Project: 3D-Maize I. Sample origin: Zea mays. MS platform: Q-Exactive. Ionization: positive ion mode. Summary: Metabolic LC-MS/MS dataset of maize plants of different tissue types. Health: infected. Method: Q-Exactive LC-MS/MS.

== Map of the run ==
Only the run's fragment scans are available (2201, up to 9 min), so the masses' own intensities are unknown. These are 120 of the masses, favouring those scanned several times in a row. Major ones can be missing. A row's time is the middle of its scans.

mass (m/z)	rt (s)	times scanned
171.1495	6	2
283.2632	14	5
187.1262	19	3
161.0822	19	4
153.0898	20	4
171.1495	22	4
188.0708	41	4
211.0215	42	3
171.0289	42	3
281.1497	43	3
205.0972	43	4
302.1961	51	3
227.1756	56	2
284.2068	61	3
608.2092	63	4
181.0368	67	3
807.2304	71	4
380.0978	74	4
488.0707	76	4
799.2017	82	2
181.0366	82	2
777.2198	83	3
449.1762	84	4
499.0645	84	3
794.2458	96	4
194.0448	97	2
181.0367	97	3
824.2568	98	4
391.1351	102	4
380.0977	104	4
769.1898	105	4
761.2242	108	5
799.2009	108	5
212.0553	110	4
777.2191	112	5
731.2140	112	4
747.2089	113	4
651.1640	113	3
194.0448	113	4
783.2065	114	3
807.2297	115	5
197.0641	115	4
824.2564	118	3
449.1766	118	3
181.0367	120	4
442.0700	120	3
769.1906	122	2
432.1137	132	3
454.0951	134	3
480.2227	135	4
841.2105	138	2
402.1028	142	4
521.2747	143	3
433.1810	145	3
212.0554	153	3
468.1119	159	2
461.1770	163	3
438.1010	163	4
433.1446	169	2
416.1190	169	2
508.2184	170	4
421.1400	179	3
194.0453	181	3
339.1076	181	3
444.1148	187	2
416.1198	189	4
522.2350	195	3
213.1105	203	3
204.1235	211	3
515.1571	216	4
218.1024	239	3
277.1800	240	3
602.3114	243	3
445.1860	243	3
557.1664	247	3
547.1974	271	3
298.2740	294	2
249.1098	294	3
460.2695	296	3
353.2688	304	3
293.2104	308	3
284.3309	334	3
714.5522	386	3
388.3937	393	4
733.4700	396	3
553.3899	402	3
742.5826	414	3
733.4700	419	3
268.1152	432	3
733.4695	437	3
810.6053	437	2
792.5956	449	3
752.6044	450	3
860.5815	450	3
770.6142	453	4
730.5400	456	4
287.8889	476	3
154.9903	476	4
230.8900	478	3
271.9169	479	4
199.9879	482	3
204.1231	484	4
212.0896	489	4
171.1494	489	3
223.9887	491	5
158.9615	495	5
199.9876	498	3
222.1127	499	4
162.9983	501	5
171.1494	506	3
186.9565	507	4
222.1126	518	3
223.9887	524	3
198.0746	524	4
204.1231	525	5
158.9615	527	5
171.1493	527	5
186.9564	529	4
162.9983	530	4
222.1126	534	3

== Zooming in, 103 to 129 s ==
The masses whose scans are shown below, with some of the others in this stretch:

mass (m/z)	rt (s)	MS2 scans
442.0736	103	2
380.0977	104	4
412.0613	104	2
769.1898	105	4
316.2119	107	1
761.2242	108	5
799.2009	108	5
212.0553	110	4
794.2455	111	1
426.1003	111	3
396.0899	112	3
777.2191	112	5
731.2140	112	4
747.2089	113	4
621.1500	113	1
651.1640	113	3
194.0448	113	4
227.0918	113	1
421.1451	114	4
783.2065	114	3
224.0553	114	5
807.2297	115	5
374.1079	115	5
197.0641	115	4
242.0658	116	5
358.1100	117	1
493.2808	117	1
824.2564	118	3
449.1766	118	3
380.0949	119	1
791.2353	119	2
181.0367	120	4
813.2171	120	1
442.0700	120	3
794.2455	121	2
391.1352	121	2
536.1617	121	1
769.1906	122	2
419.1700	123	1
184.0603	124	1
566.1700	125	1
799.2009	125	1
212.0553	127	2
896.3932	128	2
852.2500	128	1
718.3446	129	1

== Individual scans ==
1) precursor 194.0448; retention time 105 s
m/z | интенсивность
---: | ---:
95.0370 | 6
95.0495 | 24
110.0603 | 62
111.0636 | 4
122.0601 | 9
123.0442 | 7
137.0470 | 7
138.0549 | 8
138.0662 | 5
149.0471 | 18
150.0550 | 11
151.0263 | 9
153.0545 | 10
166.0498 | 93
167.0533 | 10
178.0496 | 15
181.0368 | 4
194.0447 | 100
Ion formula C9H8NO4+; adduct and structure open.
Peaks: 95.0495 C6H7O+ (C3HNO3 lost); 110.0603 C6H8NO+ (C3O3 lost); 122.0601 C7H8NO+ (C2O3 lost); 123.0442 C7H7O2+ (C2HNO2 lost); 138.0549 C7H8NO2+ (C2O2 lost); 149.0471 C8H7NO2+•; 150.0550 C8H8NO2+ (CO2 lost); 166.0498 C8H8NO3+ (CO lost); 194.0447 C9H8NO4+ precursor

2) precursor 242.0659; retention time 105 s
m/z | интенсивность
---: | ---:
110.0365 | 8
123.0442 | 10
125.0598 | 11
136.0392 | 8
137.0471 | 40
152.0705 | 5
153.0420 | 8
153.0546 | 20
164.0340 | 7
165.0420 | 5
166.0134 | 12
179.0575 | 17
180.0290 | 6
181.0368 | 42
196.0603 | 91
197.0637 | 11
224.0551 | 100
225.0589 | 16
Ion formula C10H12NO6+; adduct and structure open.
Peaks: 123.0442 C7H7O2+; 125.0598 C7H9O2+; 136.0392 C7H6NO2+; 137.0471 C7H7NO2+•; 152.0705 C8H10NO2+ (C2H2O4 lost); 153.0546 C8H9O3+ (C2H3NO3 lost); 164.0340 C8H6NO3+ (C2H6O3 lost); 166.0134 C7H4NO4+ (C3H8O2 lost); 179.0575 C9H9NO3+•; 180.0290 C8H6NO4+ (C2H6O2 lost); 181.0368 C8H7NO4+•; 196.0603 C9H10NO4+ (CH2O2 lost); 224.0551 C10H10NO5+ (H2O lost)

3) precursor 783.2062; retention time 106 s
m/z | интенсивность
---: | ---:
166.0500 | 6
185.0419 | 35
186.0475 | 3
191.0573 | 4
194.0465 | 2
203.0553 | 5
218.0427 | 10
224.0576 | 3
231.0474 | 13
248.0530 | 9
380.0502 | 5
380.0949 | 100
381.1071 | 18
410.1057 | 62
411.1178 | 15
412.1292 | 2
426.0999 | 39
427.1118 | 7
Best ion formula, uncertain: C31H40N2NaO20+. Another ion of the same compound would help confirm this.
Peaks: 166.0500 C8H8NO3+; 203.0553 C8H11O6+; 218.0427 C9H9NNaO4+; 248.0530 C10H11NNaO5+; 381.1071 C18H18N2NaO6+

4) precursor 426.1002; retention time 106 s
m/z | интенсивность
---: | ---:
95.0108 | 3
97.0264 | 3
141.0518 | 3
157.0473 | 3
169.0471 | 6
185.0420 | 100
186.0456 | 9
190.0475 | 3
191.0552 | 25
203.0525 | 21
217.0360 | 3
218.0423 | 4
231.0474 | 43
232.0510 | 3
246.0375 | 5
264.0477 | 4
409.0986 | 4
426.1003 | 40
Ion C16H21NNaO11+, likely [M+Na]+ of C16H21NO11; structure open.
Structure candidates for C16H21NO11 [M+Na]+, most likely first: COc1ccc2c(c1OC)OC(OC1OC(CO)C(O)C(O)C1O)C(=O)N2O (0.46); COc1ccc2c(c1)OC(O)(C1(O)C(O)OC(CO)C(O)C1O)C(=O)N2OC (0.05); COc1cc2c(cc1OC)N(O)C(=O)C(OC1OC(CO)C(O)C(O)C1O)O2 (in silico) (0.04); COc1c(CO)ccc2c1OC(OC1OC(CO)C(O)C(O)C1O)C(=O)N2O (0.04); none of these (0.41)
Peaks: 169.0471 C6H10NaO4+; 185.0420 C6H10NaO5+; 191.0552 C7H11O6+; 203.0525 C6H12NaO6+; 218.0423 C9H9NNaO4+; 231.0474 C7H12NaO7+; 246.0375 C10H9NNaO5+; 264.0477 C10H11NNaO6+; 426.1003 C16H21NNaO11+ precursor

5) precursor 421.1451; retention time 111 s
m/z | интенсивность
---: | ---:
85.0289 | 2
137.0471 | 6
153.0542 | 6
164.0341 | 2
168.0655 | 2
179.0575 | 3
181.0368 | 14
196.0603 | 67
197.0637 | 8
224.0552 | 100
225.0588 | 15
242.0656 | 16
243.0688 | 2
Likely COc1ccc2c(c1OC)OC(OC1OC(CO)C(O)C(O)C1O)C(=O)N2O or a close isomer (C16H21NO11, [M+NH4]+). Likely class: Organooxygen compounds.
Peaks: 153.0542 C8H9O3+; 181.0368 C8H7NO4+•; 196.0603 C9H10NO4+; 224.0552 C10H10NO5+; 242.0656 C10H12NO6+

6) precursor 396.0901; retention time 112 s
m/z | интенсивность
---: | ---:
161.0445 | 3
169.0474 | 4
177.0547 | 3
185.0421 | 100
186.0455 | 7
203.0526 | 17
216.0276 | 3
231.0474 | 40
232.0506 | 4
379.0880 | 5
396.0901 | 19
Likely DIMBOA + O-Hex, COc1ccc2c(c1)OC(OC1OC(CO)C(O)C(O)C1O)C(=O)N2O or a close isomer (C15H19NO10, [M+Na]+).
Peaks: 185.0421 C6H10NaO5+; 203.0526 C6H12NaO6+; 231.0474 C7H12NaO7+; 396.0901 C15H19NNaO10+ precursor

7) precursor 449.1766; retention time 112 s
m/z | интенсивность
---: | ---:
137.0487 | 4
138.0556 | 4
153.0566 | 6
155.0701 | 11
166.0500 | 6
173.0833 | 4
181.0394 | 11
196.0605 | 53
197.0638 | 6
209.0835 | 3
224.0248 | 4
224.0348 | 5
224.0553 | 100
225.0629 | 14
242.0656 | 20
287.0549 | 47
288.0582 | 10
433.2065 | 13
Best ion formula, uncertain: C18H29N2O11+.
Peaks: 138.0556 C7H8NO2+; 155.0701 C8H11O3+; 166.0500 C8H8NO3+; 196.0605 C9H10NO4+; 224.0553 C10H10NO5+; 225.0629 C10H11NO5+•; 242.0656 C10H12NO6+; 287.0549 C15H11O6+

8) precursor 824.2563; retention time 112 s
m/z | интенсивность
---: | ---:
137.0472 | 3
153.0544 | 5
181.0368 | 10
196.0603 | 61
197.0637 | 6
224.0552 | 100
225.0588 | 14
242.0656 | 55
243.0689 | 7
Ion C32H46N3O22+, likely [2M+NH4]+ of C16H21NO11; structure open. Another ion of the same compound would help confirm this.
Peaks: 153.0544 C8H9O3+; 181.0368 C8H7NO4+•; 196.0603 C9H10NO4+; 224.0552 C10H10NO5+; 242.0656 C10H12NO6+

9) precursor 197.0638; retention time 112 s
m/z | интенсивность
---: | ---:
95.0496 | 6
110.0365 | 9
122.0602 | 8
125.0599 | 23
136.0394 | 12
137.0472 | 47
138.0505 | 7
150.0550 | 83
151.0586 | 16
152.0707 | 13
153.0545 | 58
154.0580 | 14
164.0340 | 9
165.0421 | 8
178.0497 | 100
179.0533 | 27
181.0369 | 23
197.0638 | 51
[M+H]+ of C9H9NO4; best candidate, uncertain: 2-Hydroxy-7-methoxy-2H-1,4-benzoxazin-3(4H)-one, COc1ccc2c(c1)OC(O)C(=O)N2. What was isolated is the M+1 isotope of that ion.

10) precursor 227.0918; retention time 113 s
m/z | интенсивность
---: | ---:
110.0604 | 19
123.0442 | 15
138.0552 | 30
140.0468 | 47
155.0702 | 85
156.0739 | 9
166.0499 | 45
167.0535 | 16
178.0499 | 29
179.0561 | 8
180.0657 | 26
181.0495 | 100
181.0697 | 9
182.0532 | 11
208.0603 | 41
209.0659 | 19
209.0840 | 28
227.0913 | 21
Ion C11H15O5+, likely [M+H]+ of C11H14O5; structure open.

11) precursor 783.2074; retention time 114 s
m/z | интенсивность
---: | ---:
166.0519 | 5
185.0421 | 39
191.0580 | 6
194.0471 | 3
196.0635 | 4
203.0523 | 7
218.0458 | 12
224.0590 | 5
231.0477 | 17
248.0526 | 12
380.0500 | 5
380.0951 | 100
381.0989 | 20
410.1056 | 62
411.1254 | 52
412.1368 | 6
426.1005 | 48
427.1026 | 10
Best ion formula, uncertain: C31H40N2NaO20+. Another ion of the same compound would help confirm this.
Peaks: 185.0421 C6H10NaO5+; 191.0580 C11H8N2Na+; 218.0458 C11H8NO4+; 248.0526 C10H11NNaO5+; 380.0951 C15H19NNaO9+; 412.1368 C20H23NNaO7+

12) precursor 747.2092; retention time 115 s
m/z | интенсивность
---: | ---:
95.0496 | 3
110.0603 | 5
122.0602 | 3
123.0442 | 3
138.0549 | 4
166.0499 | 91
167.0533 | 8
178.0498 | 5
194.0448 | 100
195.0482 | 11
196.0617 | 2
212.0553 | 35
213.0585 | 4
Best ion formula, uncertain: C30H39N2O20+. Likely class: Organooxygen compounds.
Peaks: 110.0603 C6H8NO+; 138.0549 C7H8NO2+; 166.0499 C8H8NO3+; 178.0498 C9H8NO3+; 194.0448 C9H8NO4+; 212.0553 C9H10NO5+

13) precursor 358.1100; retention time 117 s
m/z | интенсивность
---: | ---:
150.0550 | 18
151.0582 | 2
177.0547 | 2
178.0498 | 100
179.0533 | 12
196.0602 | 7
Formula candidates: C19H20NO4S+ 0.35.

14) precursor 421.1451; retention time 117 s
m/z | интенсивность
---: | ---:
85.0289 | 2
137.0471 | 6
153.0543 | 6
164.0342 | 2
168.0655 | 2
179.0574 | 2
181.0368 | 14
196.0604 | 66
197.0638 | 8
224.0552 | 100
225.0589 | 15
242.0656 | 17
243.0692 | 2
Likely COc1ccc2c(c1OC)OC(OC1OC(CO)C(O)C(O)C1O)C(=O)N2O or a close isomer (C16H21NO11, [M+NH4]+). Likely class: Organooxygen compounds.
Peaks: 153.0543 C8H9O3+; 181.0368 C8H7NO4+•; 196.0604 C9H10NO4+; 224.0552 C10H10NO5+; 242.0656 C10H12NO6+

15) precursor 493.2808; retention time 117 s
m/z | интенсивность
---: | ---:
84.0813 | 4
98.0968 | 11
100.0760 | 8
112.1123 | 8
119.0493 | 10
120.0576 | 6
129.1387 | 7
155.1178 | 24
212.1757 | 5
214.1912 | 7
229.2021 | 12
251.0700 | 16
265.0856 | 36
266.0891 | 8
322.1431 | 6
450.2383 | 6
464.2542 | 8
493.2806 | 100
Ion C28H37N4O4+, likely [M+H]+ of C28H36N4O4; structure open.
Structure candidates for C28H36N4O4 [M+H]+, most likely first: O=C1C2c3cc(ccc3OC2c2ccc(O)cc2)C2CC(O)=NCCCN1CCCCNCCCN2 (0.27); O=C1CC2NCCCNCCCCN(CCCN1)C(=O)C=Cc1ccc(O)c(c1)Oc1ccc2cc1 (0.15); O=C1CC2NCCCNCCCCN(CCCN1)C(=O)C1c3c(cccc32)OC1c1ccc(O)cc1 (0.14); none of these (0.44)
Peaks: 84.0813 C5H10N+; 98.0968 C6H12N+; 100.0760 C5H10NO+; 112.1123 C7H14N+; 119.0493 C8H7O+; 120.0576 C8H8O+•; 129.1387 C7H17N2+; 155.1178 C8H15N2O+; 212.1757 C11H22N3O+; 214.1912 C11H24N3O+; 229.2021 C11H25N4O+; 450.2383 C26H32N3O4+ (C2H5N lost); 464.2542 C27H34N3O4+ (CH3N lost); 493.2806 C28H37N4O4+ precursor

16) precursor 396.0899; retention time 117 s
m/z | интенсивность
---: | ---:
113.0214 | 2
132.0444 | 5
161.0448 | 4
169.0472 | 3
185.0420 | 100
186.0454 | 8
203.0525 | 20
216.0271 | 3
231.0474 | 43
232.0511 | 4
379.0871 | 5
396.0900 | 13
Likely DIMBOA + O-Hex, COc1ccc2c(c1)OC(OC1OC(CO)C(O)C(O)C1O)C(=O)N2O or a close isomer (C15H19NO10, [M+Na]+).
Peaks: 132.0444 C8H6NO+; 161.0448 C6H9O5+; 185.0420 C6H10NaO5+; 203.0525 C6H12NaO6+; 231.0474 C7H12NaO7+; 396.0900 C15H19NNaO10+ precursor

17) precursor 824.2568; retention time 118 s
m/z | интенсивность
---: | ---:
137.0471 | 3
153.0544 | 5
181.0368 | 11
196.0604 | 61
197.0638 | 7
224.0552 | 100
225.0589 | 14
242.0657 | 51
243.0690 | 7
Ion C32H46N3O22+, likely [2M+NH4]+ of C16H21NO11; structure open. Another ion of the same compound would help confirm this.
Peaks: 153.0544 C8H9O3+; 181.0368 C8H7NO4+•; 196.0604 C9H10NO4+; 224.0552 C10H10NO5+; 242.0657 C10H12NO6+

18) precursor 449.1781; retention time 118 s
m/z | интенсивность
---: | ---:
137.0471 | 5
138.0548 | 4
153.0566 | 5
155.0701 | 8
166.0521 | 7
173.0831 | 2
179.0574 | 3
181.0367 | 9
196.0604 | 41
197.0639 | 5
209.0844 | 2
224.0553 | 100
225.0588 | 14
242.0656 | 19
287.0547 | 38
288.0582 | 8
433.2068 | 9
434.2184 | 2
Best ion formula, uncertain: C18H29N2O11+.
Peaks: 155.0701 C8H11O3+; 196.0604 C9H10NO4+; 224.0553 C10H10NO5+; 242.0656 C10H12NO6+; 287.0547 C15H11O6+

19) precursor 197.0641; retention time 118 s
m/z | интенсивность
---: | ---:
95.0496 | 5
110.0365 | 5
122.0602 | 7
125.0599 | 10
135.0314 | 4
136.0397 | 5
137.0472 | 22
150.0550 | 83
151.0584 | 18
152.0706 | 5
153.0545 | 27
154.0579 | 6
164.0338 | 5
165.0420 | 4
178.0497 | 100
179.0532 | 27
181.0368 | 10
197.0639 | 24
[M+H]+ of C9H9NO4; best candidate, uncertain: 2-Hydroxy-7-methoxy-2H-1,4-benzoxazin-3(4H)-one, COc1ccc2c(c1)OC(O)C(=O)N2. What was isolated is the M+1 isotope of that ion.

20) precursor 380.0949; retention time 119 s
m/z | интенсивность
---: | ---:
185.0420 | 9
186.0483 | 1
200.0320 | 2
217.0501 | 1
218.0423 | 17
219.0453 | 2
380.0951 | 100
Likely HMBOA + O-Hex, COc1ccc2c(c1)OC(OC1OC(CO)C(O)C(O)C1O)C(=O)N2 or a close isomer (C15H19NO9, [M+Na]+).
Peaks: 185.0420 C6H10NaO5+; 200.0320 C9H7NNaO3+; 217.0501 C12H9O4+; 218.0423 C9H9NNaO4+; 380.0951 C15H19NNaO9+ precursor

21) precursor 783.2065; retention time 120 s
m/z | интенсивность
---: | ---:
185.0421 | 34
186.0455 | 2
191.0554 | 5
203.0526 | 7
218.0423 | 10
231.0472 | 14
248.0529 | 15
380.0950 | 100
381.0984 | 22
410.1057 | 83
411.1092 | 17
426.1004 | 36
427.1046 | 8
Best ion formula, uncertain: C31H40N2NaO20+. Another ion of the same compound would help confirm this.
Peaks: 185.0421 C6H10NaO5+; 191.0554 C7H11O6+; 218.0423 C9H9NNaO4+; 248.0529 C10H11NNaO5+; 380.0950 C15H19NNaO9+

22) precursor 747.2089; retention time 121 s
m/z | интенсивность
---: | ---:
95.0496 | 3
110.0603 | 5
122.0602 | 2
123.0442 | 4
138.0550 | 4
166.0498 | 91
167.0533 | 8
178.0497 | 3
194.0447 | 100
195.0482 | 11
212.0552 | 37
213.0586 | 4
Best ion formula, uncertain: C30H39N2O20+.
Peaks: 110.0603 C6H8NO+; 138.0550 C7H8NO2+; 166.0498 C8H8NO3+; 194.0447 C9H8NO4+; 212.0552 C9H10NO5+

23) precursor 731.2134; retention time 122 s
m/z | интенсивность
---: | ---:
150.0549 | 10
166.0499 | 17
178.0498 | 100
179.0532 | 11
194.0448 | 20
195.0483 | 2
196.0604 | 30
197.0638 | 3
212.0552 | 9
No annotation.

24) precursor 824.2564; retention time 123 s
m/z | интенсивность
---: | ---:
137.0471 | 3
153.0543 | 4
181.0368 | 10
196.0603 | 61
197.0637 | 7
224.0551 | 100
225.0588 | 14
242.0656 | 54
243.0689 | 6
Ion C32H46N3O22+, likely [2M+NH4]+ of C16H21NO11; structure open. Another ion of the same compound would help confirm this.
Peaks: 153.0543 C8H9O3+; 181.0368 C8H7NO4+•; 196.0603 C9H10NO4+; 224.0551 C10H10NO5+; 242.0656 C10H12NO6+

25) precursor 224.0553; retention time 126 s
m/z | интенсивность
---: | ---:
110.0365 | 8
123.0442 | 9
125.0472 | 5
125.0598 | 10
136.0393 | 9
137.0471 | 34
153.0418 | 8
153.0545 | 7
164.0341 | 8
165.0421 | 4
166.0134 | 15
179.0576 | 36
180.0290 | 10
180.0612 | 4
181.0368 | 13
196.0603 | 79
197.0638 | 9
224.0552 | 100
Ion formula C10H10NO5+; adduct and structure open.
Peaks: 110.0365 C6H6O2+•; 123.0442 C7H7O2+; 125.0598 C7H9O2+ (C3HNO3 lost); 136.0393 C7H6NO2+ (C3H4O3 lost); 137.0471 C7H7NO2+•; 153.0545 C8H9O3+ (C2HNO2 lost); 164.0341 C8H6NO3+ (C2H4O2 lost); 166.0134 C7H4NO4+ (C3H6O lost); 179.0576 C9H9NO3+•; 180.0290 C8H6NO4+ (C2H4O lost); 181.0368 C8H7NO4+•; 196.0603 C9H10NO4+ (CO lost); 224.0552 C10H10NO5+ precursor

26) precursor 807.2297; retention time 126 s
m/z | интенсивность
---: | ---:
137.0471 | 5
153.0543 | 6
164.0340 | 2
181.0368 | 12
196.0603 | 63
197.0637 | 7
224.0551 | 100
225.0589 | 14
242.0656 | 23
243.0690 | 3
This mass peaks at the same time as that of scan 8, and the two masses fit one molecule, C16H21NO11, as [2M+NH4]+ there and [2M+H]+ here. That would make the ion C32H43N2O22+.
Peaks: 153.0543 C8H9O3+; 181.0368 C8H7NO4+•; 196.0603 C9H10NO4+; 224.0551 C10H10NO5+; 242.0656 C10H12NO6+

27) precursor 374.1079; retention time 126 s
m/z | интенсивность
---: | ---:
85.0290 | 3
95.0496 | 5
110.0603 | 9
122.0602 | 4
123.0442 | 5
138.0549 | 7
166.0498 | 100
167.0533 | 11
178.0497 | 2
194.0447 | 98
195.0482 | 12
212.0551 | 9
Level 3: C15H19NO10 | [M+H]+ | DIMBOA + O-Hex or isomer | COc1ccc2c(c1)OC(OC1OC(CO)C(O)C(O)C1O)C(=O)N2O.
Peaks: 85.0290 C4H5O2+; 95.0496 C6H7O+; 110.0603 C6H8NO+; 122.0602 C7H8NO+; 138.0549 C7H8NO2+; 166.0498 C8H8NO3+; 178.0497 C9H8NO3+; 194.0447 C9H8NO4+; 212.0551 C9H10NO5+

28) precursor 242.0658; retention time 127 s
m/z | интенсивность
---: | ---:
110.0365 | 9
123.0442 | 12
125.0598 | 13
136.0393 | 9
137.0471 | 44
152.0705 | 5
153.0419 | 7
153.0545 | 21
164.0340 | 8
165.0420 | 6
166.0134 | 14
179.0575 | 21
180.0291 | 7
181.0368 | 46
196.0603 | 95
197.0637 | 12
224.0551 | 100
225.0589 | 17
Ion formula C10H12NO6+; adduct and structure open.
Peaks: 123.0442 C7H7O2+; 125.0598 C7H9O2+; 136.0393 C7H6NO2+; 137.0471 C7H7NO2+•; 152.0705 C8H10NO2+ (C2H2O4 lost); 153.0545 C8H9O3+ (C2H3NO3 lost); 164.0340 C8H6NO3+ (C2H6O3 lost); 166.0134 C7H4NO4+ (C3H8O2 lost); 179.0575 C9H9NO3+•; 180.0291 C8H6NO4+ (C2H6O2 lost); 181.0368 C8H7NO4+•; 196.0603 C9H10NO4+ (CH2O2 lost); 224.0551 C10H10NO5+ (H2O lost)

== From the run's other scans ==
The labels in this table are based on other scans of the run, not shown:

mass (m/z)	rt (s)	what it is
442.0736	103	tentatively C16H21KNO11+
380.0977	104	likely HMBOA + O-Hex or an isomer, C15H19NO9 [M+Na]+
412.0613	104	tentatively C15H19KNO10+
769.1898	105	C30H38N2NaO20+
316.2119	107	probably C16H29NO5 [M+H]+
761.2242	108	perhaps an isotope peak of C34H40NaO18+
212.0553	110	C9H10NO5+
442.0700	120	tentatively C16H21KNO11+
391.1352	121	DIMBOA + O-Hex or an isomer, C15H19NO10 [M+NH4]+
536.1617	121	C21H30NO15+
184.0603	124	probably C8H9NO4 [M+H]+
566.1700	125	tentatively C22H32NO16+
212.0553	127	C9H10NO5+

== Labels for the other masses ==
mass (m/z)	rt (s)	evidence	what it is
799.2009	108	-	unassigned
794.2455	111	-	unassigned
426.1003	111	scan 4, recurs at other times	probably C16H21NO11 [M+Na]+ (perhaps background, or a peak's tail)
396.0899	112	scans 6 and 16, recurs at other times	likely DIMBOA + O-Hex or an isomer, C15H19NO10 [M+Na]+ (perhaps background, or a peak's tail)
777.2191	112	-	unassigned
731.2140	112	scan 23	unassigned
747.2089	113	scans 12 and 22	tentatively C30H39N2O20+
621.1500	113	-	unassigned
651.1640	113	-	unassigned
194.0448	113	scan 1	C9H8NO4+
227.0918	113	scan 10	probably C11H14O5 [M+H]+
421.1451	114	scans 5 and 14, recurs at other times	likely COc1ccc2c(c1OC)OC(OC1OC(CO)C(O)C(O)C1O)C(=O)N2O or an isomer, C16H21NO11 [M+NH4]+ (perhaps background, or a peak's tail)
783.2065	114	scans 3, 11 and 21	tentatively C31H40N2NaO20+
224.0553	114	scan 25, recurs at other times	C10H10NO5+ (perhaps background, or a peak's tail)
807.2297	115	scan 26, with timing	probably [2M+H]+ of the molecule that gives 824.2564 (C16H21NO11)
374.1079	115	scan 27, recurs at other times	tentatively DIMBOA + O-Hex or an isomer, C15H19NO10 [M+H]+ (perhaps background, or a peak's tail)
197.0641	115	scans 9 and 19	perhaps an isotope peak of C9H10NO4+
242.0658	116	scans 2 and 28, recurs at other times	C10H12NO6+ (perhaps background, or a peak's tail)
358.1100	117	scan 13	unassigned
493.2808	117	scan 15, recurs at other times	probably C28H36N4O4 [M+H]+ (perhaps background, or a peak's tail)
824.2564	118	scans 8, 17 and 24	probably C16H21NO11 [2M+NH4]+
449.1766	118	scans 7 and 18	tentatively C18H29N2O11+
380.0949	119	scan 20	likely HMBOA + O-Hex or an isomer, C15H19NO9 [M+Na]+
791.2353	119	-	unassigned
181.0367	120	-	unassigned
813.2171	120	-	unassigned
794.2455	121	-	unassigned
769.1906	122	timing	probably [2M+Na]+ of the molecule that gives 391.1352 (DIMBOA + O-Hex or an isomer)
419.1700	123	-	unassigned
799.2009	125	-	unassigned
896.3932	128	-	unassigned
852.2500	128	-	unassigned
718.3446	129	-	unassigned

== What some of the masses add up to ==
- At 118 s, 2 masses probably come from one molecule, C16H21NO11: 824.2564 [2M+NH4]+ and 807.2297 [2M+H]+.
- At 121 s, 2 masses probably come from one molecule, DIMBOA + O-Hex or an isomer (C15H19NO10): 391.1352 [M+NH4]+ and 769.1906 [2M+Na]+.